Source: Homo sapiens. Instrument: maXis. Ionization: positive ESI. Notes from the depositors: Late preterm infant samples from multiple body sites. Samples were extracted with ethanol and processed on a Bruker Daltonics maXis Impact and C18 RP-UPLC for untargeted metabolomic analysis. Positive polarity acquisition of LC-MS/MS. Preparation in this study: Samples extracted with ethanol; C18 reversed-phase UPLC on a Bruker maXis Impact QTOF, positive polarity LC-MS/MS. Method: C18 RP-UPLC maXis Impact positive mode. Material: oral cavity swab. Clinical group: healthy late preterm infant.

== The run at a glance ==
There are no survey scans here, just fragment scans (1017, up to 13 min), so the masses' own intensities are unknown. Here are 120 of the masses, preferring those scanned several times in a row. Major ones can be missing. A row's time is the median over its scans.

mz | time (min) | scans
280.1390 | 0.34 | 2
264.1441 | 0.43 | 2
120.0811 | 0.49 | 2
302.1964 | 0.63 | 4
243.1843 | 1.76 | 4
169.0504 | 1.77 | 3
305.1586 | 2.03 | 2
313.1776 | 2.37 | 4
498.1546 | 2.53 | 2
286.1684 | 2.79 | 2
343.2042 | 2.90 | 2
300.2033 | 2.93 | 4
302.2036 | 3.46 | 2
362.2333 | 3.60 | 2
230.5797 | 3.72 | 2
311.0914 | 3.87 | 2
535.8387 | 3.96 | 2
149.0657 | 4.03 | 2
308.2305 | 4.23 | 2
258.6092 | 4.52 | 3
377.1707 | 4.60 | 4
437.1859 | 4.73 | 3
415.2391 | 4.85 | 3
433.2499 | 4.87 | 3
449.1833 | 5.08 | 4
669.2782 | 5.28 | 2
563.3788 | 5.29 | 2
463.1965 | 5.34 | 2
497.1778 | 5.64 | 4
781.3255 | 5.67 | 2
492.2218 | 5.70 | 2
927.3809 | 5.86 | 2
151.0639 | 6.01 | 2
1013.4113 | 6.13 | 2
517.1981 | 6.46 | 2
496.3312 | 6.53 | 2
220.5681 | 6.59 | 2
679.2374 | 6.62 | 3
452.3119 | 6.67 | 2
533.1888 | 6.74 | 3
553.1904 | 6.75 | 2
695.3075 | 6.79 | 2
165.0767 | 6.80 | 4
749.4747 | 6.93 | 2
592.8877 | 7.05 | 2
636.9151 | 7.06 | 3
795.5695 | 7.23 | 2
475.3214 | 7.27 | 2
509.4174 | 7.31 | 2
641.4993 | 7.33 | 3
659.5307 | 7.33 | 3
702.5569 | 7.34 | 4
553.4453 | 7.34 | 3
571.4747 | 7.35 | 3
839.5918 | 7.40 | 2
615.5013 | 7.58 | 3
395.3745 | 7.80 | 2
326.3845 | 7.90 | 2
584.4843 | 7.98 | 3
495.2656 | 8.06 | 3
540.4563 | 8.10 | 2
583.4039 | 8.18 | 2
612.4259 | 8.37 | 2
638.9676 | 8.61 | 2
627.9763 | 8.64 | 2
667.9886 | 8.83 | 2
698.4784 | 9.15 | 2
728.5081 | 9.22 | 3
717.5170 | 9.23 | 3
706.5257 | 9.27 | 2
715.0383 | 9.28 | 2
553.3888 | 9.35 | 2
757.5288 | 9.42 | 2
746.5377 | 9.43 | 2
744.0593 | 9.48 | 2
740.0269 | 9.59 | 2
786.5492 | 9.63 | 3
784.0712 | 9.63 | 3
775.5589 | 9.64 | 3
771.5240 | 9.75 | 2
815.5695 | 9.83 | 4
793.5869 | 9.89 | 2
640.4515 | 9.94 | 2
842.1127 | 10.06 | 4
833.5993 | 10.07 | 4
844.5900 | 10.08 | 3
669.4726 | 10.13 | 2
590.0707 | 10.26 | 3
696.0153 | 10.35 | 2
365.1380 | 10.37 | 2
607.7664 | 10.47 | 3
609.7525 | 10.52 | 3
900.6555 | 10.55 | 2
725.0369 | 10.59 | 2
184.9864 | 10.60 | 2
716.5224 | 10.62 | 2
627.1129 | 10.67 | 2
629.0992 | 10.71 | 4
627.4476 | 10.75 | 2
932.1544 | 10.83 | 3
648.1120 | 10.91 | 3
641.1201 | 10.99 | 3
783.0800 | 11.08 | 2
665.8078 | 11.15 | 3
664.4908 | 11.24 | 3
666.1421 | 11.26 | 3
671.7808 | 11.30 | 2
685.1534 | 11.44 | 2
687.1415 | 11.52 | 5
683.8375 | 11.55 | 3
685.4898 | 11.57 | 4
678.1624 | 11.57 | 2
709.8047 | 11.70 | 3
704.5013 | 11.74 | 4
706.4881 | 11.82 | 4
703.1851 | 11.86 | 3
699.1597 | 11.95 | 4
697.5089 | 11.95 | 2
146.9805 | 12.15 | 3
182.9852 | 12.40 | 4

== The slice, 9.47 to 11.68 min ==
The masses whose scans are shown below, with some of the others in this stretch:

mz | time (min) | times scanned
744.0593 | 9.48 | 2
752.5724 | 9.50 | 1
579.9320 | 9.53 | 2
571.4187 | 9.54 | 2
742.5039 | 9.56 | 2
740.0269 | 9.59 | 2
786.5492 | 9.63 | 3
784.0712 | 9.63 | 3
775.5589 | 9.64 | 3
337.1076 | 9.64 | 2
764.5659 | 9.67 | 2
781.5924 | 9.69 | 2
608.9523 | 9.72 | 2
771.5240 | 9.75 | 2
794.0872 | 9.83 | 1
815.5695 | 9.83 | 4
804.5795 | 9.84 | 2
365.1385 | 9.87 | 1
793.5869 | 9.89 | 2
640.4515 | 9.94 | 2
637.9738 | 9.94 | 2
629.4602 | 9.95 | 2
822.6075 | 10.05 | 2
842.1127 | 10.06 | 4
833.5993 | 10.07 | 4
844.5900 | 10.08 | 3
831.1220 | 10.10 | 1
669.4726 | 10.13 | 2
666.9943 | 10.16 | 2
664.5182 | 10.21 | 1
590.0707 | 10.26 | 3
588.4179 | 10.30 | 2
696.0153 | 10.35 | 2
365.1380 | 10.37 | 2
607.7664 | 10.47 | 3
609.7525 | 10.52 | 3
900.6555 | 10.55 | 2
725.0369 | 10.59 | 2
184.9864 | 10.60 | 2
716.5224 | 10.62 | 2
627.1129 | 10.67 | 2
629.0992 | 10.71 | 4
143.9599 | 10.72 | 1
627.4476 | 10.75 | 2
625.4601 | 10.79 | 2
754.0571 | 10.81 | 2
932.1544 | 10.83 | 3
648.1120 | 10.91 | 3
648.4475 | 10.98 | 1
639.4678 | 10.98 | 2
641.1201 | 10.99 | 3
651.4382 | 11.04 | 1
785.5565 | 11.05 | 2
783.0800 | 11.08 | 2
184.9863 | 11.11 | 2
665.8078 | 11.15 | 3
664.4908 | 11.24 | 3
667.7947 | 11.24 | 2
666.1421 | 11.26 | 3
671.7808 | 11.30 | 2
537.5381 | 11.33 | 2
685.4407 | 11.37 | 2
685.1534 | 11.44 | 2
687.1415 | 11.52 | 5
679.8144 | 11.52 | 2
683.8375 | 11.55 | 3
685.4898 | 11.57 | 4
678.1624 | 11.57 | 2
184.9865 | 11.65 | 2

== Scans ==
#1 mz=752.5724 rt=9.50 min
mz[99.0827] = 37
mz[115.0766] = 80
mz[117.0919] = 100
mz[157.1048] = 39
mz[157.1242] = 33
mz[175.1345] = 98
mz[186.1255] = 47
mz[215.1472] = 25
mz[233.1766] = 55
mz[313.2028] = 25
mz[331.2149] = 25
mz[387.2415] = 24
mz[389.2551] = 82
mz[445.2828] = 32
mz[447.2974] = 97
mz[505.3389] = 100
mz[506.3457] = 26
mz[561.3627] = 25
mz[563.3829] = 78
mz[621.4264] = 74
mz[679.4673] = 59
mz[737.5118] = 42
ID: Tentative composition C42H79N3O6P+. This ion alone may not settle the call. (p = 0.70).
Fragment ions: 99.0827 C6H11O+; 115.0766 C6H11O2+; 117.0919 C6H13O2+; 157.1242 C9H17O2+; 175.1345 C9H19O3+; 186.1255 C8H16N3O2+; 389.2551 C19H38N2O4P+; 445.2828 C22H42N2O5P+; 447.2974 C22H44N2O5P+; 505.3389 C25H50N2O6P+; 563.3829 C33H56O5P+; 621.4264 C36H62O6P+

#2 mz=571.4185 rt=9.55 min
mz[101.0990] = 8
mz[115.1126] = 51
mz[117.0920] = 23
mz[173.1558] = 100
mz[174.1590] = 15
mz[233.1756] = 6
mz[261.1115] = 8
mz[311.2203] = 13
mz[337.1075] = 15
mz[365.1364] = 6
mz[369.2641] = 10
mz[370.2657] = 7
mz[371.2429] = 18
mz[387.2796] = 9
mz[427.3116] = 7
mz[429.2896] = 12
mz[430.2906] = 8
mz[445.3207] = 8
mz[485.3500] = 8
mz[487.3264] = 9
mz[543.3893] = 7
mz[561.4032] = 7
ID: Tentative formulas, best first: C32H59O8+, score 0.39.

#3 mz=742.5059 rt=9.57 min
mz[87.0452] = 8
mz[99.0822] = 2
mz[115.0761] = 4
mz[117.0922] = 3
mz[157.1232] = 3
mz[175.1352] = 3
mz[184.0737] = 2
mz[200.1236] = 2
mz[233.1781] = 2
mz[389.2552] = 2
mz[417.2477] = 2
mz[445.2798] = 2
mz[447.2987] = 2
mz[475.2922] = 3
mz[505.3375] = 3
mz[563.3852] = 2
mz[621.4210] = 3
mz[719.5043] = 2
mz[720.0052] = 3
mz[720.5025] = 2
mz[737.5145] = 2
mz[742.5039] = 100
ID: Tentative formulas, best first: C40H72NO11+, score 0.10. Fragments with one fitting formula: 87.0452 C4H7O2+.

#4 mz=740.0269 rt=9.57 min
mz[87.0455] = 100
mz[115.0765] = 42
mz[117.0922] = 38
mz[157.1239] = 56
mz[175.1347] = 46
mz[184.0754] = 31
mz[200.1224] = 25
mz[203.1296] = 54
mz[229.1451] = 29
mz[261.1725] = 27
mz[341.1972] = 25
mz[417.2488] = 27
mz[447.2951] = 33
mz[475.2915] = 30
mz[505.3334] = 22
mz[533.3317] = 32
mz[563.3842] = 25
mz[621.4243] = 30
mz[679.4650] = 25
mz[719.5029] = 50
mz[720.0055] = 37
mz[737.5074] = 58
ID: Fragments with one fitting formula: 87.0455 C4H7O2+.

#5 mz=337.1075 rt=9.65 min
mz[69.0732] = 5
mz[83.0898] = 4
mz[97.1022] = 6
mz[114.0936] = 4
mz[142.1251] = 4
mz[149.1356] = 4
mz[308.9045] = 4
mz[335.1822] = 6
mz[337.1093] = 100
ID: Tentative composition C18H18NaO5+. This scan alone may not settle the call.

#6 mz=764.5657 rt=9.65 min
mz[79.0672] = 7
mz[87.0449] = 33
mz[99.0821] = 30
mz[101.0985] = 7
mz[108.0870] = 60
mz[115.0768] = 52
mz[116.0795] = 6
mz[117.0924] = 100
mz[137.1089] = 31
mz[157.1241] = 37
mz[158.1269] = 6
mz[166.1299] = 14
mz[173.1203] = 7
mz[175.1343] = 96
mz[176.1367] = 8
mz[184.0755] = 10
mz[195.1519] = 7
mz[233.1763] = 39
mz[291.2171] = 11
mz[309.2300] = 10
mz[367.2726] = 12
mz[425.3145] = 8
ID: Tentative composition C44H79NO7P+. This scan alone may not settle the call. (p = 0.67).
Fragment ions: 87.0449 C4H7O2+; 99.0821 C6H11O+; 115.0768 C6H11O2+; 117.0924 C6H13O2+; 157.1241 C9H17O2+; 175.1343 C9H19O3+; 233.1763 C12H25O4+

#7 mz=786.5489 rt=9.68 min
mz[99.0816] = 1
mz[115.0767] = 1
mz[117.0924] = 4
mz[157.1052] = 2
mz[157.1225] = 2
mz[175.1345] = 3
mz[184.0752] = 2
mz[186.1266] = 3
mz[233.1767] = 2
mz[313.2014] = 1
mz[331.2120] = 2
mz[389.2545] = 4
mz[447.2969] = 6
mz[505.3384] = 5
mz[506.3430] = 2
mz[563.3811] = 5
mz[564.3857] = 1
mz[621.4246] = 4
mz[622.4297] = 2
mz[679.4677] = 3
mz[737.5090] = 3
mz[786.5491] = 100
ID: Tentative composition C44H78NNaO7P+. This ion alone may not settle the call.

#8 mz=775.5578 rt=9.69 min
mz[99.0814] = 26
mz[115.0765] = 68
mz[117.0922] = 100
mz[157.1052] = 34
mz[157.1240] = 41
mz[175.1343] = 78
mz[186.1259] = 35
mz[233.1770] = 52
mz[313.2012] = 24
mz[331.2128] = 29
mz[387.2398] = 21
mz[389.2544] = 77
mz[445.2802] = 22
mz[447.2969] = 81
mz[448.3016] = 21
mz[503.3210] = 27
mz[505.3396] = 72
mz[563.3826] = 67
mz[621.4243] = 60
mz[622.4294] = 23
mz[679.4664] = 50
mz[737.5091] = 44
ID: Unassigned.

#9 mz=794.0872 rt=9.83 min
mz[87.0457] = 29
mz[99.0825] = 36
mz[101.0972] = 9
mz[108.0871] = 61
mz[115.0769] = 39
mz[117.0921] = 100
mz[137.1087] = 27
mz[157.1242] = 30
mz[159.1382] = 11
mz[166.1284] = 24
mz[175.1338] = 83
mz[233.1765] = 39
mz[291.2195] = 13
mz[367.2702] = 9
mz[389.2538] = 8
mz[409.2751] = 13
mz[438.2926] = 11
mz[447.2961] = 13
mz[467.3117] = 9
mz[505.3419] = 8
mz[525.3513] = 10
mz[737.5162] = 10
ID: Fragments with one fitting formula: 137.1087 C8H13N2+, 99.0825 C6H11O+, 87.0457 C4H7O2+.

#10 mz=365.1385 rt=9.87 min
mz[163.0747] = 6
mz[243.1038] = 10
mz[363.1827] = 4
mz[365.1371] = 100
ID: Tentative composition C20H22NaO5+. This scan alone may not settle the call. (p = 0.86).
Fragment ions: 243.1038 C15H15O3+; 365.1371 C20H22NaO5+ (precursor)

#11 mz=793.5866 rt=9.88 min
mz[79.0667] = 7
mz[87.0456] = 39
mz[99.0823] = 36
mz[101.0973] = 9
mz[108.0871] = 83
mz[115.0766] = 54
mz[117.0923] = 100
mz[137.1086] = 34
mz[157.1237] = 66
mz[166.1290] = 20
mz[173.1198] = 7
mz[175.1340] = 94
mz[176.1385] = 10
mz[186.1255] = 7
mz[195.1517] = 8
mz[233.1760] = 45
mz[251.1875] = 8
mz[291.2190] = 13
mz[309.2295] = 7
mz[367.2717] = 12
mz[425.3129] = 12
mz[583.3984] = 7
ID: Fragments with one fitting formula: 137.1086 C8H13N2+, 87.0456 C4H7O2+.

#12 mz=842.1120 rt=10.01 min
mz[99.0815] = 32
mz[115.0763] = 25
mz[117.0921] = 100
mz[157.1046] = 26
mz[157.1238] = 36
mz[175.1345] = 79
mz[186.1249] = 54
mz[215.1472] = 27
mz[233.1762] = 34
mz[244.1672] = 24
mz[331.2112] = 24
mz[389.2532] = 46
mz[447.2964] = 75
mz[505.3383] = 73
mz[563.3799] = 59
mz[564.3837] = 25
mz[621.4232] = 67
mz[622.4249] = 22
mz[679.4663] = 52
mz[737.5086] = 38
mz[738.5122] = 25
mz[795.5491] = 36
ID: No annotation.

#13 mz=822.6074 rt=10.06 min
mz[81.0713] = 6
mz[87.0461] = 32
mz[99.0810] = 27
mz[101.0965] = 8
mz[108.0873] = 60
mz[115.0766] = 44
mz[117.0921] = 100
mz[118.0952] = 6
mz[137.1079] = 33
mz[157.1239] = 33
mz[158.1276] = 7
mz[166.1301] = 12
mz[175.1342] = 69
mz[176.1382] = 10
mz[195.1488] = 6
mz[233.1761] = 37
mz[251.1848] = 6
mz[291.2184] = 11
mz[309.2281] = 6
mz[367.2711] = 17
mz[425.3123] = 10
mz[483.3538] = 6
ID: Fragments with one fitting formula: 87.0461 C4H7O2+, 81.0713 C6H9+.

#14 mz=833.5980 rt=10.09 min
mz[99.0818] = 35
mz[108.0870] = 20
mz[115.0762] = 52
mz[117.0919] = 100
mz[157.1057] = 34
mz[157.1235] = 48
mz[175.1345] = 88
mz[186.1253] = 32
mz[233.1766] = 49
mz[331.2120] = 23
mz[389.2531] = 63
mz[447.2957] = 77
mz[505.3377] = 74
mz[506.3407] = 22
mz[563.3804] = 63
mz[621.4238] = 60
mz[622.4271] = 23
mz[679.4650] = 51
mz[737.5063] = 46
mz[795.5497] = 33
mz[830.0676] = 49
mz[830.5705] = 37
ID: Not annotated.

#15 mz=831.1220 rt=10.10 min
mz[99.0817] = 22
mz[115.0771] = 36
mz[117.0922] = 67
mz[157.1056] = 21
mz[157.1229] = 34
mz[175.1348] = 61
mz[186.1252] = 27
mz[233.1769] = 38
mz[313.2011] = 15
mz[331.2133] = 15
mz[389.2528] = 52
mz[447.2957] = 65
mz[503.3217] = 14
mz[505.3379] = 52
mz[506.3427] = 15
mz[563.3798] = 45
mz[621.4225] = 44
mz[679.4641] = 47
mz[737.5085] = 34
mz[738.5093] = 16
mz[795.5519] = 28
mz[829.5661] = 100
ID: No confident match or formula.

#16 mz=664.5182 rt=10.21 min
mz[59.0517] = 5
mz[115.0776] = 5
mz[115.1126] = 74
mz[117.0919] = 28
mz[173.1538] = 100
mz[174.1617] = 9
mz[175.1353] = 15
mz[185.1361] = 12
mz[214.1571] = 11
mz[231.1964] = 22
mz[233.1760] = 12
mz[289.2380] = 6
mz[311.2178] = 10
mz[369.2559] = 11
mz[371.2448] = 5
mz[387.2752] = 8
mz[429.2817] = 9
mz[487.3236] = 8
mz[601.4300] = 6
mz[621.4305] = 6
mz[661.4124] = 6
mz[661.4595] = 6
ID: Tentative formulas, best first: C39H70NO7+, score 0.39. Fragments with one fitting formula: 174.1617 C8H20N3O+, 115.0776 C6H11O2+.

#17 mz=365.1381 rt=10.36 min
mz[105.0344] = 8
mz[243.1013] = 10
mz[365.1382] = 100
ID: Tentative composition C20H22NaO5+. This scan alone may not settle the call. (p = 0.87).
Fragment ions: 105.0344 C7H5O+; 365.1382 C20H22NaO5+ (precursor)

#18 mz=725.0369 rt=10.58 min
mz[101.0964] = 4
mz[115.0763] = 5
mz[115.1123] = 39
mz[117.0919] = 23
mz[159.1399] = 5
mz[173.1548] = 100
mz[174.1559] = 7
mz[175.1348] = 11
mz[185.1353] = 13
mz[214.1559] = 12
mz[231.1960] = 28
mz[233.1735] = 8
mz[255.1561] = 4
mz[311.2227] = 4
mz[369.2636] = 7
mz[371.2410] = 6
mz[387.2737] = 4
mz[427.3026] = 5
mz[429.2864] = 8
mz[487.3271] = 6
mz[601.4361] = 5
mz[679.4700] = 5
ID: Tentative formulas, best first: C21H27O24P2+, score 0.10.

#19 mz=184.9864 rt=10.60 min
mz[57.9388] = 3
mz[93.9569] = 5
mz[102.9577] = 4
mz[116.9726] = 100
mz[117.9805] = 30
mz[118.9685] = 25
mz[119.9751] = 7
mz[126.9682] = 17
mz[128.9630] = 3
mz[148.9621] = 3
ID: Likely inorganic or metal-containing ion. (p = 0.80)

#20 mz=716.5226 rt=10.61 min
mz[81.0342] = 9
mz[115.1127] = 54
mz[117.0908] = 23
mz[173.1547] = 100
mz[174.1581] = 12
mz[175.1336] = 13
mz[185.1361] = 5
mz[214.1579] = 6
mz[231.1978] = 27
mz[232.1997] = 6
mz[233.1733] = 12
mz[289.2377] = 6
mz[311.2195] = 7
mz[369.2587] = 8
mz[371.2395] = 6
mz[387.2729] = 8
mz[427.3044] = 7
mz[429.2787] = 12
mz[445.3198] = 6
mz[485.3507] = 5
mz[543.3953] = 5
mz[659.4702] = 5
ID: Tentative formulas, best first: C46H70NO5+, score 0.09.

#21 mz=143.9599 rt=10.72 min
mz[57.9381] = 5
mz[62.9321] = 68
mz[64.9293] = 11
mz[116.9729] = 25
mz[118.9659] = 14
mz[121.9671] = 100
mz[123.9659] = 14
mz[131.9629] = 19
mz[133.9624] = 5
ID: Likely inorganic or metal-containing ion. (p = 0.80)

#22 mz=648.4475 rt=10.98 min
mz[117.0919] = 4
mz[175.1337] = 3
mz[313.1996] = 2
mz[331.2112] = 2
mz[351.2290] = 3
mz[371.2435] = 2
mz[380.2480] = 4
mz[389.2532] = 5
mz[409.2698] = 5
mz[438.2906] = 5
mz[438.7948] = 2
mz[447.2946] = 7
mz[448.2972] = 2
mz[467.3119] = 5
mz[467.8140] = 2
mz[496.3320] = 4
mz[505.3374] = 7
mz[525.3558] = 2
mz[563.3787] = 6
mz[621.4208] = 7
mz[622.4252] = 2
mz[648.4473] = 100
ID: Tentative formulas, best first: C37H62NO8+, score 0.32.

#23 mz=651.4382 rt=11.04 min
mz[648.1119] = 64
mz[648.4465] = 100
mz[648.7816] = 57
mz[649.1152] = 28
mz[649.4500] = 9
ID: Tentative composition C35H65NaO7P+. This ion alone may not settle the call. Some main peaks are unassigned, so the spectrum may be mixed.

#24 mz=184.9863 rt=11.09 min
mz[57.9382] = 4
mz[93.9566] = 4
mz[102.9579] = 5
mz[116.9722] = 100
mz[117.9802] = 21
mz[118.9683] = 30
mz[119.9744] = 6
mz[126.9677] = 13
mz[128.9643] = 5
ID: Likely inorganic or metal-containing ion. (p = 0.80)

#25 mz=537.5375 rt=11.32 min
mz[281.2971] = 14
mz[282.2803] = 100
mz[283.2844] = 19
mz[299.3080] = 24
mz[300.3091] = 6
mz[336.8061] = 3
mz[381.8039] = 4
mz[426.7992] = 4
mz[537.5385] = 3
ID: [M+H]+ of C34H68N2O2; a weak lead is N-[2-(hexadecanoylamino)ethyl]hexadecanamide, CCCCCCCCCCCCCCCC(=O)NCCNC(=O)CCCCCCCCCCCCCCC or something close to it. (p = 0.66). Class: Fatty Acyls.
Fragment ions: 281.2971 C18H37N2+; 282.2803 C18H36NO+; 299.3080 C18H39N2O+; 537.5385 C34H69N2O2+ (precursor)

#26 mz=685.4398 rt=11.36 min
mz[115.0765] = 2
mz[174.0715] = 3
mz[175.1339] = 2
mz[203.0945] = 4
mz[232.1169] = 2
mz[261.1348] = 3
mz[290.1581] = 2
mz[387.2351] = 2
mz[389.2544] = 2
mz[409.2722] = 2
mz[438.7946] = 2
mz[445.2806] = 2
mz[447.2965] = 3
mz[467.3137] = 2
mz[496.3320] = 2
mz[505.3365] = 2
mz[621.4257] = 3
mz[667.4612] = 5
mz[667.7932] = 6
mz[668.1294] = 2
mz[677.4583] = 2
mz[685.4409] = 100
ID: The ion is C42H63NaO4P+. This ion alone may not settle the call.

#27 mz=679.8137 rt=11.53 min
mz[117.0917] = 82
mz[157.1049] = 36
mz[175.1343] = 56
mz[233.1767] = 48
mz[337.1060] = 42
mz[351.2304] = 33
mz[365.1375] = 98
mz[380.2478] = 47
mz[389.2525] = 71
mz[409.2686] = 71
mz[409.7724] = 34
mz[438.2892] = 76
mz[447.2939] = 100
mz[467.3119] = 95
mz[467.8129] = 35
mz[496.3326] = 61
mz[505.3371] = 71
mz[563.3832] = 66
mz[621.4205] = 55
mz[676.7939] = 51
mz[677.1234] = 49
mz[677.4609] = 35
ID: Unknown.

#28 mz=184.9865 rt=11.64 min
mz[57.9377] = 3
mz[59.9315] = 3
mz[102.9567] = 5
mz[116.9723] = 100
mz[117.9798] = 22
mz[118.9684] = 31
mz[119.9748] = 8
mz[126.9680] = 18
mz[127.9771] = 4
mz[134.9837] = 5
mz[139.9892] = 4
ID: Likely inorganic or metal-containing ion. (p = 0.80)

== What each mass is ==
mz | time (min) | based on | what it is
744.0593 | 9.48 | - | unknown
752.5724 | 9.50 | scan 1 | tentatively C42H79N3O6P+
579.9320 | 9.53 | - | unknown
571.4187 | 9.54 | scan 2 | unknown
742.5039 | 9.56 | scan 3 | unknown
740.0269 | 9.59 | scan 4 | unknown
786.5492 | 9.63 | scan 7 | tentatively C44H78NNaO7P+
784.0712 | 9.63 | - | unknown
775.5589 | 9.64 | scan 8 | unknown
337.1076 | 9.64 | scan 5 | tentatively C18H18NaO5+
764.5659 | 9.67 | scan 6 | tentatively C44H79NO7P+
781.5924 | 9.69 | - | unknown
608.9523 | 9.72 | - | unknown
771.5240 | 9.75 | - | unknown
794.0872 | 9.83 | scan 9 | unknown
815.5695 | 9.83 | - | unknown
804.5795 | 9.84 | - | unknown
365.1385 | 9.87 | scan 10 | tentatively C20H22NaO5+
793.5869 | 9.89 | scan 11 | unknown
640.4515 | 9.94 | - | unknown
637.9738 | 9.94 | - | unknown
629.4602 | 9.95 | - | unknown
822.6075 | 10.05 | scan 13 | unknown
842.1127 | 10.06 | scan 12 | unknown
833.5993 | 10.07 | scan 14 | unknown
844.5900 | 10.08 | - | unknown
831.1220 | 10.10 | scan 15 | unknown
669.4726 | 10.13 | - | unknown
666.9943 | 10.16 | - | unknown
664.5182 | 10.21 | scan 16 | unknown
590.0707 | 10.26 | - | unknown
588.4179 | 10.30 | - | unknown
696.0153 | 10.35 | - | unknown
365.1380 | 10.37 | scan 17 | tentatively C20H22NaO5+
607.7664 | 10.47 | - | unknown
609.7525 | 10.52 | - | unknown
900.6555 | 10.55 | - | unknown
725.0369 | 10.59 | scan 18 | unknown
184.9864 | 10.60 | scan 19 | probably an inorganic or metal-containing ion
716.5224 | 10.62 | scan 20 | unknown
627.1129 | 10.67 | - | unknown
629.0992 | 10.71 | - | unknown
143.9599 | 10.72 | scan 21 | probably an inorganic or metal-containing ion
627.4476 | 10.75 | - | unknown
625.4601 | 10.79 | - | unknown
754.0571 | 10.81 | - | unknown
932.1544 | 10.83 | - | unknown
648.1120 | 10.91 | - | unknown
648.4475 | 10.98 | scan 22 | unknown
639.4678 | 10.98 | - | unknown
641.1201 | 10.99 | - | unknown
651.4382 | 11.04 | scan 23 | tentatively C35H65NaO7P+ (the spectrum may be mixed)
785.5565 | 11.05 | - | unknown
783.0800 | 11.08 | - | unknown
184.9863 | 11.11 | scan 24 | probably an inorganic or metal-containing ion
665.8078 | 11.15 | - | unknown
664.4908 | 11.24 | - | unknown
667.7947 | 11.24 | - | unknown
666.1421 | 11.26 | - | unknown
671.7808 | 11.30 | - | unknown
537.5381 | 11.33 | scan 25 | tentatively N-[2-(hexadecanoylamino)ethyl]hexadecanamide or an isomer, C34H68N2O2 [M+H]+, usually a lab contaminant
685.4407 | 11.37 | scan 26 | probably C42H63NaO4P+
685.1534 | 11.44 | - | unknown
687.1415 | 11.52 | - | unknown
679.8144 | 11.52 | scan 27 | unknown
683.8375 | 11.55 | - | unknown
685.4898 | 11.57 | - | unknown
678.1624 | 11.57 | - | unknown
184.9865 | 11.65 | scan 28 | probably an inorganic or metal-containing ion